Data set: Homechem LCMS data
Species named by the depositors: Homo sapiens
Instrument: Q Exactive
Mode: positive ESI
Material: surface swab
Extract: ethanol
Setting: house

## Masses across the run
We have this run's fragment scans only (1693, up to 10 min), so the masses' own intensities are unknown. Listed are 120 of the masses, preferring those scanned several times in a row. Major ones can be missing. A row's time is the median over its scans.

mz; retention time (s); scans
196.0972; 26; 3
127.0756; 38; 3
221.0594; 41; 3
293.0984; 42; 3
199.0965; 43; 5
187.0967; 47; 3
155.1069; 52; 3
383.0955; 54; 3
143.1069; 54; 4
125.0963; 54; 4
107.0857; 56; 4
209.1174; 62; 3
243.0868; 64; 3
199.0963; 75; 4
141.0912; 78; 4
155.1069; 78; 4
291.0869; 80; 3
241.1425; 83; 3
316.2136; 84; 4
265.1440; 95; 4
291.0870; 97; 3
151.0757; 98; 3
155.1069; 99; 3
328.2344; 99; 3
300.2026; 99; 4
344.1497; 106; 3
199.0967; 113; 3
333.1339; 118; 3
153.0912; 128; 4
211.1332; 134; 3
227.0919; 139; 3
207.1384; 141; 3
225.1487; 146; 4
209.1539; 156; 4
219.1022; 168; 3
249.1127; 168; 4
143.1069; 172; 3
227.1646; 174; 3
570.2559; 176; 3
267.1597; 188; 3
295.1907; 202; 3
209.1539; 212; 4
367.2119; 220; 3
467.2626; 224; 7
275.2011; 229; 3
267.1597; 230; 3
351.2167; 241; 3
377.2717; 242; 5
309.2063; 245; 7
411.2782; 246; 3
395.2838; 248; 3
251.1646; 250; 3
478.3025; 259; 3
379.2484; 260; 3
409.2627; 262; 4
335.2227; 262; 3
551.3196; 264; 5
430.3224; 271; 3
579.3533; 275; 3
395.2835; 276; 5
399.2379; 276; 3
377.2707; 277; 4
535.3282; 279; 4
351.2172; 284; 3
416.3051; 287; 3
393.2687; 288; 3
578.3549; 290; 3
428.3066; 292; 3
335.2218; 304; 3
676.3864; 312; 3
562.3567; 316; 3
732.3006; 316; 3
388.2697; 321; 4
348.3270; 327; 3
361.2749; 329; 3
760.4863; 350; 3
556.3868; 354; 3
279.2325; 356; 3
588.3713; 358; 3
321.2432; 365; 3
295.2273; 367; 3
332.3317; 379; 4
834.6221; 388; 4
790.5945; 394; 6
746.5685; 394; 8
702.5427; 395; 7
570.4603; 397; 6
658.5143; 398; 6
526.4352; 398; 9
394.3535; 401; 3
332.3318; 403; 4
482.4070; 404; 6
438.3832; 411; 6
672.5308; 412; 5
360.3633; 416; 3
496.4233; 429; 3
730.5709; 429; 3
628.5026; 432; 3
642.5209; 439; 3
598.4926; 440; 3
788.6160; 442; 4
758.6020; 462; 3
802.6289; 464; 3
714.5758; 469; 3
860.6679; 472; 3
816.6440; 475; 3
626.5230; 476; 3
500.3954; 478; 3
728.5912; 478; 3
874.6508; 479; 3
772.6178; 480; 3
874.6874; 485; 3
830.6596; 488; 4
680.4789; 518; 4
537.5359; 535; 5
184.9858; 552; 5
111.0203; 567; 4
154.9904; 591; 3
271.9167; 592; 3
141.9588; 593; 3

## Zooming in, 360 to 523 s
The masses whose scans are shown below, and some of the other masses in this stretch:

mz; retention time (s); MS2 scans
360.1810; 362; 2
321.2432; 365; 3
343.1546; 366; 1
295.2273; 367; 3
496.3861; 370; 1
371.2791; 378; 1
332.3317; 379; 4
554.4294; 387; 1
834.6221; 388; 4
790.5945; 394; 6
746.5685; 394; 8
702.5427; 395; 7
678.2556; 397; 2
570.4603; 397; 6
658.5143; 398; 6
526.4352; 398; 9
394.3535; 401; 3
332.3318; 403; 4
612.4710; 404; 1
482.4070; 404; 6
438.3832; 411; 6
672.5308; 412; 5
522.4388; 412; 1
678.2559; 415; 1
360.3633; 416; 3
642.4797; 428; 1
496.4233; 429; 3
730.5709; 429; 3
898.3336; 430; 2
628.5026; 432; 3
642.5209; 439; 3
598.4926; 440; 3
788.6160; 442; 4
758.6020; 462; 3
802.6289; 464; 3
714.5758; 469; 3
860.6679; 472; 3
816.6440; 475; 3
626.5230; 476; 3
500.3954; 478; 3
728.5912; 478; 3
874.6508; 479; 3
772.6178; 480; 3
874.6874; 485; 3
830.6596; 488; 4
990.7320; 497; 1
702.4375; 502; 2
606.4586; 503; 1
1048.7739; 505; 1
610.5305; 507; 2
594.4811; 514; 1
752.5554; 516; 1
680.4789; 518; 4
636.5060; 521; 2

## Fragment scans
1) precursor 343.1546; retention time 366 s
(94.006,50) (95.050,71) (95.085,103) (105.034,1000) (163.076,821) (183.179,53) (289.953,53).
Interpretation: Ion formula C20H23O5+; adduct and structure open. Likely class: Benzene and substituted derivatives.
Annotated peaks: m/z 95.050 C6H7O+ | m/z 95.085 C7H11+ | m/z 105.034 C7H5O+ | m/z 163.076 C10H11O2+ (loss of C10H12O3)

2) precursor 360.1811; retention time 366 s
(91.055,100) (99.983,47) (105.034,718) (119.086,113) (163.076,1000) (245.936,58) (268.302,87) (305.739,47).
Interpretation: Tentatively Di(propylene glycol) dibenzoate, CC(COCC(C)OC(=O)c1ccccc1)OC(=O)c1ccccc1 or a related isomer (C20H22O5, [M+NH4]+). Likely class: Benzene and substituted derivatives.
Candidates for C20H22O5 [M+NH4]+, with the chance of each: 50% Di(propylene glycol) dibenzoate, CC(COCC(C)OC(=O)c1ccccc1)OC(=O)c1ccccc1 | 20% 2-(2-benzoyloxypropoxy)propyl benzoate, CC(COC(=O)c1ccccc1)OCC(C)OC(=O)c1ccccc1 | 11% 2-(1-benzoyloxypropan-2-yloxy)propyl benzoate, CC(COC(=O)c1ccccc1)OC(C)COC(=O)c1ccccc1 | 5% 3-(3-benzoyloxypropoxy)propyl benzoate, O=C(OCCCOCCCOC(=O)c1ccccc1)c1ccccc1 | 14% other
Annotated peaks: m/z 91.055 C7H7+ | m/z 105.034 C7H5O+ | m/z 119.086 C9H11+ | m/z 163.076 C10H11O2+ (loss of C10H15NO3)

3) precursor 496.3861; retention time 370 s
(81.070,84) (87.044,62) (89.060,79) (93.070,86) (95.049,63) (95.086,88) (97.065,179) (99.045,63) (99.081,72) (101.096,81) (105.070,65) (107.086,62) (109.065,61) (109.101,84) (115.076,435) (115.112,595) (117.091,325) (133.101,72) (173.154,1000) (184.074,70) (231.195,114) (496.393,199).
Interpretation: Tentative composition C25H54NO8+. The call may need more than this one scan.
Candidates for C25H50O8 [M+NH4]+, with the chance of each: 32% CCCCCCCCCCCCCOCCOCCOCCOCCOCCOCC(=O)O | 68% other
Annotated peaks: m/z 81.070 C6H9+ | m/z 87.044 C4H7O2+ | m/z 89.060 C4H9O2+ | m/z 93.070 C7H9+ | m/z 95.049 C6H7O+ | m/z 95.086 C7H11+ | m/z 97.065 C6H9O+ | m/z 99.045 C5H7O2+ | m/z 99.081 C6H11O+ | m/z 101.096 C6H13O+ | m/z 105.070 C8H9+ | m/z 107.086 C8H11+ | m/z 109.065 C7H9O+ | m/z 109.101 C8H13+ | m/z 115.076 C6H11O2+ | m/z 115.112 C7H15O+ | m/z 117.091 C6H13O2+ | m/z 133.101 C10H13+ | m/z 173.154 C10H21O2+ | m/z 231.195 C13H27O3+

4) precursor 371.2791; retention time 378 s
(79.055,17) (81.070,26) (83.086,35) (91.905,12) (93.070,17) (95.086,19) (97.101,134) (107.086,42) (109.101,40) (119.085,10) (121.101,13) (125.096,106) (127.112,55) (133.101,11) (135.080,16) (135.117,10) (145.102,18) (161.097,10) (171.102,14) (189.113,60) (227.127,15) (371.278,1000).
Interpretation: Tentative composition C21H39O5+.
Annotated peaks: m/z 79.055 C6H7+ | m/z 81.070 C6H9+ | m/z 83.086 C6H11+ | m/z 93.070 C7H9+ | m/z 95.086 C7H11+ | m/z 97.101 C7H13+ | m/z 107.086 C8H11+ | m/z 109.101 C8H13+ | m/z 119.085 C9H11+ | m/z 121.101 C9H13+ | m/z 127.112 C8H15O+ | m/z 133.101 C10H13+ | m/z 135.117 C10H15+ | m/z 145.102 C11H13+ | m/z 161.097 C11H13O+ | m/z 171.102 C9H15O3+ | m/z 189.113 C9H17O4+ (loss of C12H22O) | m/z 227.127 C12H19O4+ (loss of C9H20O) | m/z 371.278 precursor

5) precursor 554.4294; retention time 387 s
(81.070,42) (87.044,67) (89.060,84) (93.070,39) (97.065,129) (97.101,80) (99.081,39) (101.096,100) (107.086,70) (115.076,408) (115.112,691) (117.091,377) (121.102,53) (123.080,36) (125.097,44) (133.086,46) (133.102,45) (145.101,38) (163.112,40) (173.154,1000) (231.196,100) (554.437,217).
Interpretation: By mass alone: 173.154 C10H21O2+, 121.102 C9H13+, 117.091 C6H13O2+, 115.112 C7H15O+, 115.076 C6H11O2+, 107.086 C8H11+, 101.096 C6H13O+, 97.101 C7H13+, 97.065 C6H9O+, 89.060 C4H9O2+, 87.044 C4H7O2+.

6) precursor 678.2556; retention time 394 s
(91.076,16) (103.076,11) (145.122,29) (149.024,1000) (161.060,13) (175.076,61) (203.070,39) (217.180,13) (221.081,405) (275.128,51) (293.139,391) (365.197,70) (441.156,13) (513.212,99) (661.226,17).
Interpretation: Ion C36H40NO12+, likely [M+NH4]+ of C36H36O12; structure open.
Candidates for C36H36O12 [M+NH4]+, with the chance of each: 10% O=C1OCCCCOC(=O)c2ccc(cc2)C(=O)OCCCCOC(=O)c2ccc(cc2)C(=O)OCCCCOC(=O)c2ccc1cc2 | 90% other
Annotated peaks: m/z 149.024 C8H5O3+ | m/z 175.076 C11H11O2+ | m/z 221.081 C12H13O4+ | m/z 275.128 C16H19O4+ | m/z 293.139 C16H21O5+ | m/z 365.197 C20H29O6+ | m/z 513.212 C28H33O9+ (loss of C8H7NO3)

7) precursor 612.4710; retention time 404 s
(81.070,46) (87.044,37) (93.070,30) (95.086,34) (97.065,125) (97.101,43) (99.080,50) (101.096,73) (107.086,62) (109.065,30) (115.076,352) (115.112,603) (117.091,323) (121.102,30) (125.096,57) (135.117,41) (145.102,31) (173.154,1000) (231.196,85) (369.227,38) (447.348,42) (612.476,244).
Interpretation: By mass alone: 173.154 C10H21O2+, 117.091 C6H13O2+, 115.112 C7H15O+, 115.076 C6H11O2+, 107.086 C8H11+, 101.096 C6H13O+, 97.065 C6H9O+.

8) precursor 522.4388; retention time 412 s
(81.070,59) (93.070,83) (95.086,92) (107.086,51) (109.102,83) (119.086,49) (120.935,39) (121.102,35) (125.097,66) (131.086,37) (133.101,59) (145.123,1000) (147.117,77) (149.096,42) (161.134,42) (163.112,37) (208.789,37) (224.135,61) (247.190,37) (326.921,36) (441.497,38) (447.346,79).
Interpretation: Formula candidates: C28H60NO7+ 0.15. By mass alone: 147.117 C11H15+, 145.123 C8H17O2+, 133.101 C10H13+, 109.102 C8H13+, 107.086 C8H11+, 95.086 C7H11+, 93.070 C7H9+, 81.070 C6H9+.

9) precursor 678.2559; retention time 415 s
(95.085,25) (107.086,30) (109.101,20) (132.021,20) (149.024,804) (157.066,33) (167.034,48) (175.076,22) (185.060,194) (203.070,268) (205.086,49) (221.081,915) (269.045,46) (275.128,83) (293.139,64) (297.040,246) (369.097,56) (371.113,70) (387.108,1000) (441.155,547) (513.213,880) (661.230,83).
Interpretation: Likely O=C1OCCCCOC(=O)c2ccc(cc2)C(=O)OCCCCOC(=O)c2ccc(cc2)C(=O)OCCCCOC(=O)c2ccc1cc2 (C36H36O12, [M+NH4]+).
Candidates for C36H36O12 [M+NH4]+, with the chance of each: 72% O=C1OCCCCOC(=O)c2ccc(cc2)C(=O)OCCCCOC(=O)c2ccc(cc2)C(=O)OCCCCOC(=O)c2ccc1cc2 | 28% other
Annotated peaks: m/z 149.024 C8H5O3+ | m/z 167.034 C8H7O4+ | m/z 185.060 C12H9O2+ | m/z 203.070 C12H11O3+ | m/z 205.086 C12H13O3+ | m/z 221.081 C12H13O4+ | m/z 269.045 C15H9O5+ | m/z 275.128 C16H19O4+ | m/z 293.139 C16H21O5+ | m/z 297.040 C16H9O6+ | m/z 369.097 C20H17O7+ | m/z 371.113 C20H19O7+ | m/z 387.108 C20H19O8+ | m/z 441.155 C24H25O8+ | m/z 513.213 C28H33O9+ (loss of C8H7NO3) | m/z 661.230 C36H37O12+ (loss of NH3)

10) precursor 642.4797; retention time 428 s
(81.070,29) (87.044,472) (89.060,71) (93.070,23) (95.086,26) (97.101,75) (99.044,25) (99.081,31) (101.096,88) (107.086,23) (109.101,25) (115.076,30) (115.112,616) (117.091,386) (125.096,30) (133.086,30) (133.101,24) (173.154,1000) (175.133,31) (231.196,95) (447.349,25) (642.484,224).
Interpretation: Ion C32H68NO11+, likely [M+NH4]+ of C32H64O11; structure open.
Annotated peaks: m/z 87.044 C4H7O2+ | m/z 89.060 C4H9O2+ | m/z 97.101 C7H13+ | m/z 101.096 C6H13O+ | m/z 115.112 C7H15O+ | m/z 117.091 C6H13O2+ | m/z 173.154 C10H21O2+ | m/z 231.196 C13H27O3+ | m/z 642.484 precursor

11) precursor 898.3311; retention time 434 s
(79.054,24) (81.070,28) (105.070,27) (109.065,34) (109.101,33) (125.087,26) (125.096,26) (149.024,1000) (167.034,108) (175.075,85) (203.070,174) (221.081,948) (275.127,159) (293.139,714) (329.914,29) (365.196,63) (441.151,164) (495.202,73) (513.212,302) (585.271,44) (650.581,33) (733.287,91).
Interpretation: Tentatively O=C1OCCCCOC(=O)c2ccc(cc2)C(=O)OCCCCOC(=O)c2ccc(cc2)C(=O)OCCCCOC(=O)c2ccc(cc2)C(=O)OCCCCOC(=O)c2ccc1cc2 (C48H48O16, [M+NH4]+).
Candidates for C48H48O16 [M+NH4]+, with the chance of each: 66% O=C1OCCCCOC(=O)c2ccc(cc2)C(=O)OCCCCOC(=O)c2ccc(cc2)C(=O)OCCCCOC(=O)c2ccc(cc2)C(=O)OCCCCOC(=O)c2ccc1cc2 | 34% other
Annotated peaks: m/z 149.024 C8H5O3+ | m/z 167.034 C8H7O4+ | m/z 175.075 C11H11O2+ | m/z 203.070 C12H11O3+ | m/z 221.081 C12H13O4+ | m/z 275.127 C16H19O4+ | m/z 293.139 C16H21O5+ | m/z 365.196 C20H29O6+ | m/z 441.151 C34H19N+• | m/z 495.202 C28H31O8+ | m/z 513.212 C28H33O9+ | m/z 585.271 C32H41O10+ | m/z 733.287 C40H45O13+ (loss of C8H7NO3)

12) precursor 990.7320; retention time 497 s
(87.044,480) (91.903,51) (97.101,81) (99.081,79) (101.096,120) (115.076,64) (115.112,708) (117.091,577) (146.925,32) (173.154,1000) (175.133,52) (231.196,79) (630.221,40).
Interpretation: By mass alone: 173.154 C10H21O2+, 117.091 C6H13O2+, 115.112 C7H15O+, 115.076 C6H11O2+, 101.096 C6H13O+, 99.081 C6H11O+, 97.101 C7H13+, 87.044 C4H7O2+.

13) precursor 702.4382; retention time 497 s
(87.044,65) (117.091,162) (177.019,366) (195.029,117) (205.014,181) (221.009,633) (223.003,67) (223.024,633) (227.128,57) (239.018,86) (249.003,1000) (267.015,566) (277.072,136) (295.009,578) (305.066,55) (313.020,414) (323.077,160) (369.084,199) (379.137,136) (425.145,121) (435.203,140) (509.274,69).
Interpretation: By mass alone: 117.091 C6H13O2+, 87.044 C4H7O2+.

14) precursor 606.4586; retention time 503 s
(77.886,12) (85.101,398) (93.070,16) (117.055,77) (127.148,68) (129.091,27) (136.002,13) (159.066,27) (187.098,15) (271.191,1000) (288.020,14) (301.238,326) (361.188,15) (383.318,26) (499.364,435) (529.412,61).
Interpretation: Tentative composition C32H64NO9+. Another ion of the same compound would help confirm this.
Annotated peaks: m/z 85.101 C6H13+ | m/z 117.055 C5H9O3+ | m/z 127.148 C9H19+ | m/z 271.191 C15H27O4+ | m/z 301.238 C17H33O4+ | m/z 529.412 C30H57O7+ (loss of C2H7NO2)

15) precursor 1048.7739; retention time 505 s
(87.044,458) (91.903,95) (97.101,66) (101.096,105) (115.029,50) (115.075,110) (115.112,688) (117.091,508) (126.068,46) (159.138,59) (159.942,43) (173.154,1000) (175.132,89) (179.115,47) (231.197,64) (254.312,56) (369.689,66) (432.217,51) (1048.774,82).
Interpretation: By mass alone: 173.154 C10H21O2+, 159.138 C9H19O2+, 117.091 C6H13O2+, 115.112 C7H15O+, 115.075 C6H11O2+, 101.096 C6H13O+, 97.101 C7H13+, 87.044 C4H7O2+.

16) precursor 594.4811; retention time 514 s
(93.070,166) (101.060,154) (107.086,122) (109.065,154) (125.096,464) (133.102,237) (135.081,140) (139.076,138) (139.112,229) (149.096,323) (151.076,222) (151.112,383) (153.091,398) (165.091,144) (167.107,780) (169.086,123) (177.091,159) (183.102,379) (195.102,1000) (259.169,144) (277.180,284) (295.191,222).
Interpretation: By mass alone: 151.112 C10H15O+, 151.076 C9H11O2+, 149.096 C10H13O+, 139.112 C9H15O+, 133.102 C10H13+, 109.065 C7H9O+, 107.086 C8H11+, 101.060 C5H9O2+, 93.070 C7H9+.

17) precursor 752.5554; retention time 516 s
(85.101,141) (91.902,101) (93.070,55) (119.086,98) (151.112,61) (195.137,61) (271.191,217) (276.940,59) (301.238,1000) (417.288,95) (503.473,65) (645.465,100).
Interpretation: By mass alone: 151.112 C10H15O+, 119.086 C9H11+, 93.070 C7H9+, 85.101 C6H13+.

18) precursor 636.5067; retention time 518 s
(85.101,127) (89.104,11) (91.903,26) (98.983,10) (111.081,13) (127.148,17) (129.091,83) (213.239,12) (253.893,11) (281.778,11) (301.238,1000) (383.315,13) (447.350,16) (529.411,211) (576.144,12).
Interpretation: Ion C34H70NO9+, likely [M+NH4]+ of C34H66O9; structure open. This scan alone may not settle the call.
Candidates for C34H66O9 [M+NH4]+, with the chance of each: 15% CCCCCCCCCCCCCC(=O)OCCOCCOCCOCCOCCOCCOC(=O)CCCCCCC (in silico) | 85% other
Annotated peaks: m/z 85.101 C6H13+ | m/z 129.091 C7H13O2+ | m/z 301.238 C17H33O4+

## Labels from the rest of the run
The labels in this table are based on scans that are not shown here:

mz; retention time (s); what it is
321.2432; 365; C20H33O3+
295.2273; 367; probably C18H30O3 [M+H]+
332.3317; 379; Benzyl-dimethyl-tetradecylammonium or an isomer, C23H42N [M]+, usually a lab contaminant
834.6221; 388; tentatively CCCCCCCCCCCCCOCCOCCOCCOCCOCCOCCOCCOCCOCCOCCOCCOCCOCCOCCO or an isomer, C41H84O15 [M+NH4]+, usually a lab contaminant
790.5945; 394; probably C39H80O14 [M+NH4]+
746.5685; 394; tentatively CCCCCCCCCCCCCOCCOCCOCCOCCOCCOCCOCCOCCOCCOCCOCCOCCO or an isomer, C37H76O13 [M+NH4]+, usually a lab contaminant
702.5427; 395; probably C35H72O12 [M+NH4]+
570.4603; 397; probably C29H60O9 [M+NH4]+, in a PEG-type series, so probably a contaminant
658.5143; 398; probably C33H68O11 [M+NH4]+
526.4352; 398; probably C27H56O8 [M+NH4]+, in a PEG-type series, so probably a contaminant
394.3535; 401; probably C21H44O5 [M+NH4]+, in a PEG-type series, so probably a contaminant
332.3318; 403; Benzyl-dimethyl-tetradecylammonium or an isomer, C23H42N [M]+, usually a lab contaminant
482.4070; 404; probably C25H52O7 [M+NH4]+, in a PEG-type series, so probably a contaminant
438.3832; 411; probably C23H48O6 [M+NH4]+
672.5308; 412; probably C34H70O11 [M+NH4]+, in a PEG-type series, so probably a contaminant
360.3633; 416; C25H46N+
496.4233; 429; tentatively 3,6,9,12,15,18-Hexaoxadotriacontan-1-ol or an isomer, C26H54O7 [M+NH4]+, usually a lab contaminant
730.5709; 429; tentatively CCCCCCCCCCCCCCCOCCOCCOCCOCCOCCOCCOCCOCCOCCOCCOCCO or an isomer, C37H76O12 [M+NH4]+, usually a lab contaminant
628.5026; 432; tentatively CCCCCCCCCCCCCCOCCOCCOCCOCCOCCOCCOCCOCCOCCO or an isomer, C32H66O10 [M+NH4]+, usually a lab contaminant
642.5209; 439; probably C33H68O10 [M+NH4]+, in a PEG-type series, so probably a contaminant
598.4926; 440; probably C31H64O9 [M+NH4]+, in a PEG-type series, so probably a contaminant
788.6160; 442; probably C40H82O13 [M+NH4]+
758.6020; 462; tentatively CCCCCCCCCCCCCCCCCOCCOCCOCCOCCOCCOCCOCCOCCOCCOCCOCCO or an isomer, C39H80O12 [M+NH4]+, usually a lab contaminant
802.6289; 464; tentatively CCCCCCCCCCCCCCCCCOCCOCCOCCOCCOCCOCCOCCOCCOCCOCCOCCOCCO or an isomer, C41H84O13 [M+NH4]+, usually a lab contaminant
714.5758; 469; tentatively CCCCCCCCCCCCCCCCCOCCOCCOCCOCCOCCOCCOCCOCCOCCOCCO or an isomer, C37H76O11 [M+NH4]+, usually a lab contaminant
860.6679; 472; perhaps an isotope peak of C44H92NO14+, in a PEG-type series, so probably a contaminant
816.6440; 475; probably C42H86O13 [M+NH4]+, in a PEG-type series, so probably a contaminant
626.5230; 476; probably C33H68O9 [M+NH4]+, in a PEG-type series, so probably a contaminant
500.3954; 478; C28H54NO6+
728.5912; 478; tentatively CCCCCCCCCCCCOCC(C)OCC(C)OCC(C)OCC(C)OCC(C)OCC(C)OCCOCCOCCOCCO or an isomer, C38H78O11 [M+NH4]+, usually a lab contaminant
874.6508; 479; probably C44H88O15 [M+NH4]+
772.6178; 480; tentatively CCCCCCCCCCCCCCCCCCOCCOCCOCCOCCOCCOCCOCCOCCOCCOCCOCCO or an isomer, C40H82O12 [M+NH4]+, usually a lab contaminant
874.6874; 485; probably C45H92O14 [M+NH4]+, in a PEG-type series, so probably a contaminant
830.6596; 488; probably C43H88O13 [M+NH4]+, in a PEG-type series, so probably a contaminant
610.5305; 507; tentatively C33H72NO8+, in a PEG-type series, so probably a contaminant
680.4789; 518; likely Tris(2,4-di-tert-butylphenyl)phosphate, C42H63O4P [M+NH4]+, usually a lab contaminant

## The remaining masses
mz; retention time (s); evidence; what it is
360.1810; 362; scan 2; tentatively Di(propylene glycol) dibenzoate or an isomer, C20H22O5 [M+NH4]+, usually a lab contaminant
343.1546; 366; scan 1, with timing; probably [M+H]+ of the molecule that gives 360.1810 (tentatively Di(propylene glycol) dibenzoate or an isomer), usually a lab contaminant
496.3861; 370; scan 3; tentatively C25H54NO8+
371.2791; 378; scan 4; tentatively C21H39O5+
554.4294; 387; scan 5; unknown
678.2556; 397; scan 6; probably C36H36O12 [M+NH4]+
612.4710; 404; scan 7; unknown
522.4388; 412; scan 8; unknown
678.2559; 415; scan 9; likely O=C1OCCCCOC(=O)c2ccc(cc2)C(=O)OCCCCOC(=O)c2ccc(cc2)C(=O)OCCCCOC(=O)c2ccc1cc2, C36H36O12 [M+NH4]+
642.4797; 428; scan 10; probably C32H64O11 [M+NH4]+
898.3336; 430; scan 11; tentatively O=C1OCCCCOC(=O)c2ccc(cc2)C(=O)OCCCCOC(=O)c2ccc(cc2)C(=O)OCCCCOC(=O)c2ccc(cc2)C(=O)OCCCCOC(=O)c2ccc1cc2, C48H48O16 [M+NH4]+
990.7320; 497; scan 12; unknown
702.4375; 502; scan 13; unknown
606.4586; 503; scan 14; tentatively C32H64NO9+
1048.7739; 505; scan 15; unknown
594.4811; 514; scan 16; unknown
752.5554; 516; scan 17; unknown
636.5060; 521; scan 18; probably C34H66O9 [M+NH4]+

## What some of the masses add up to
- At 362 s, 2 masses probably come from one molecule, tentatively Di(propylene glycol) dibenzoate or an isomer (C20H22O5), usually a lab contaminant: 360.1810 [M+NH4]+ and 343.1546 [M+H]+.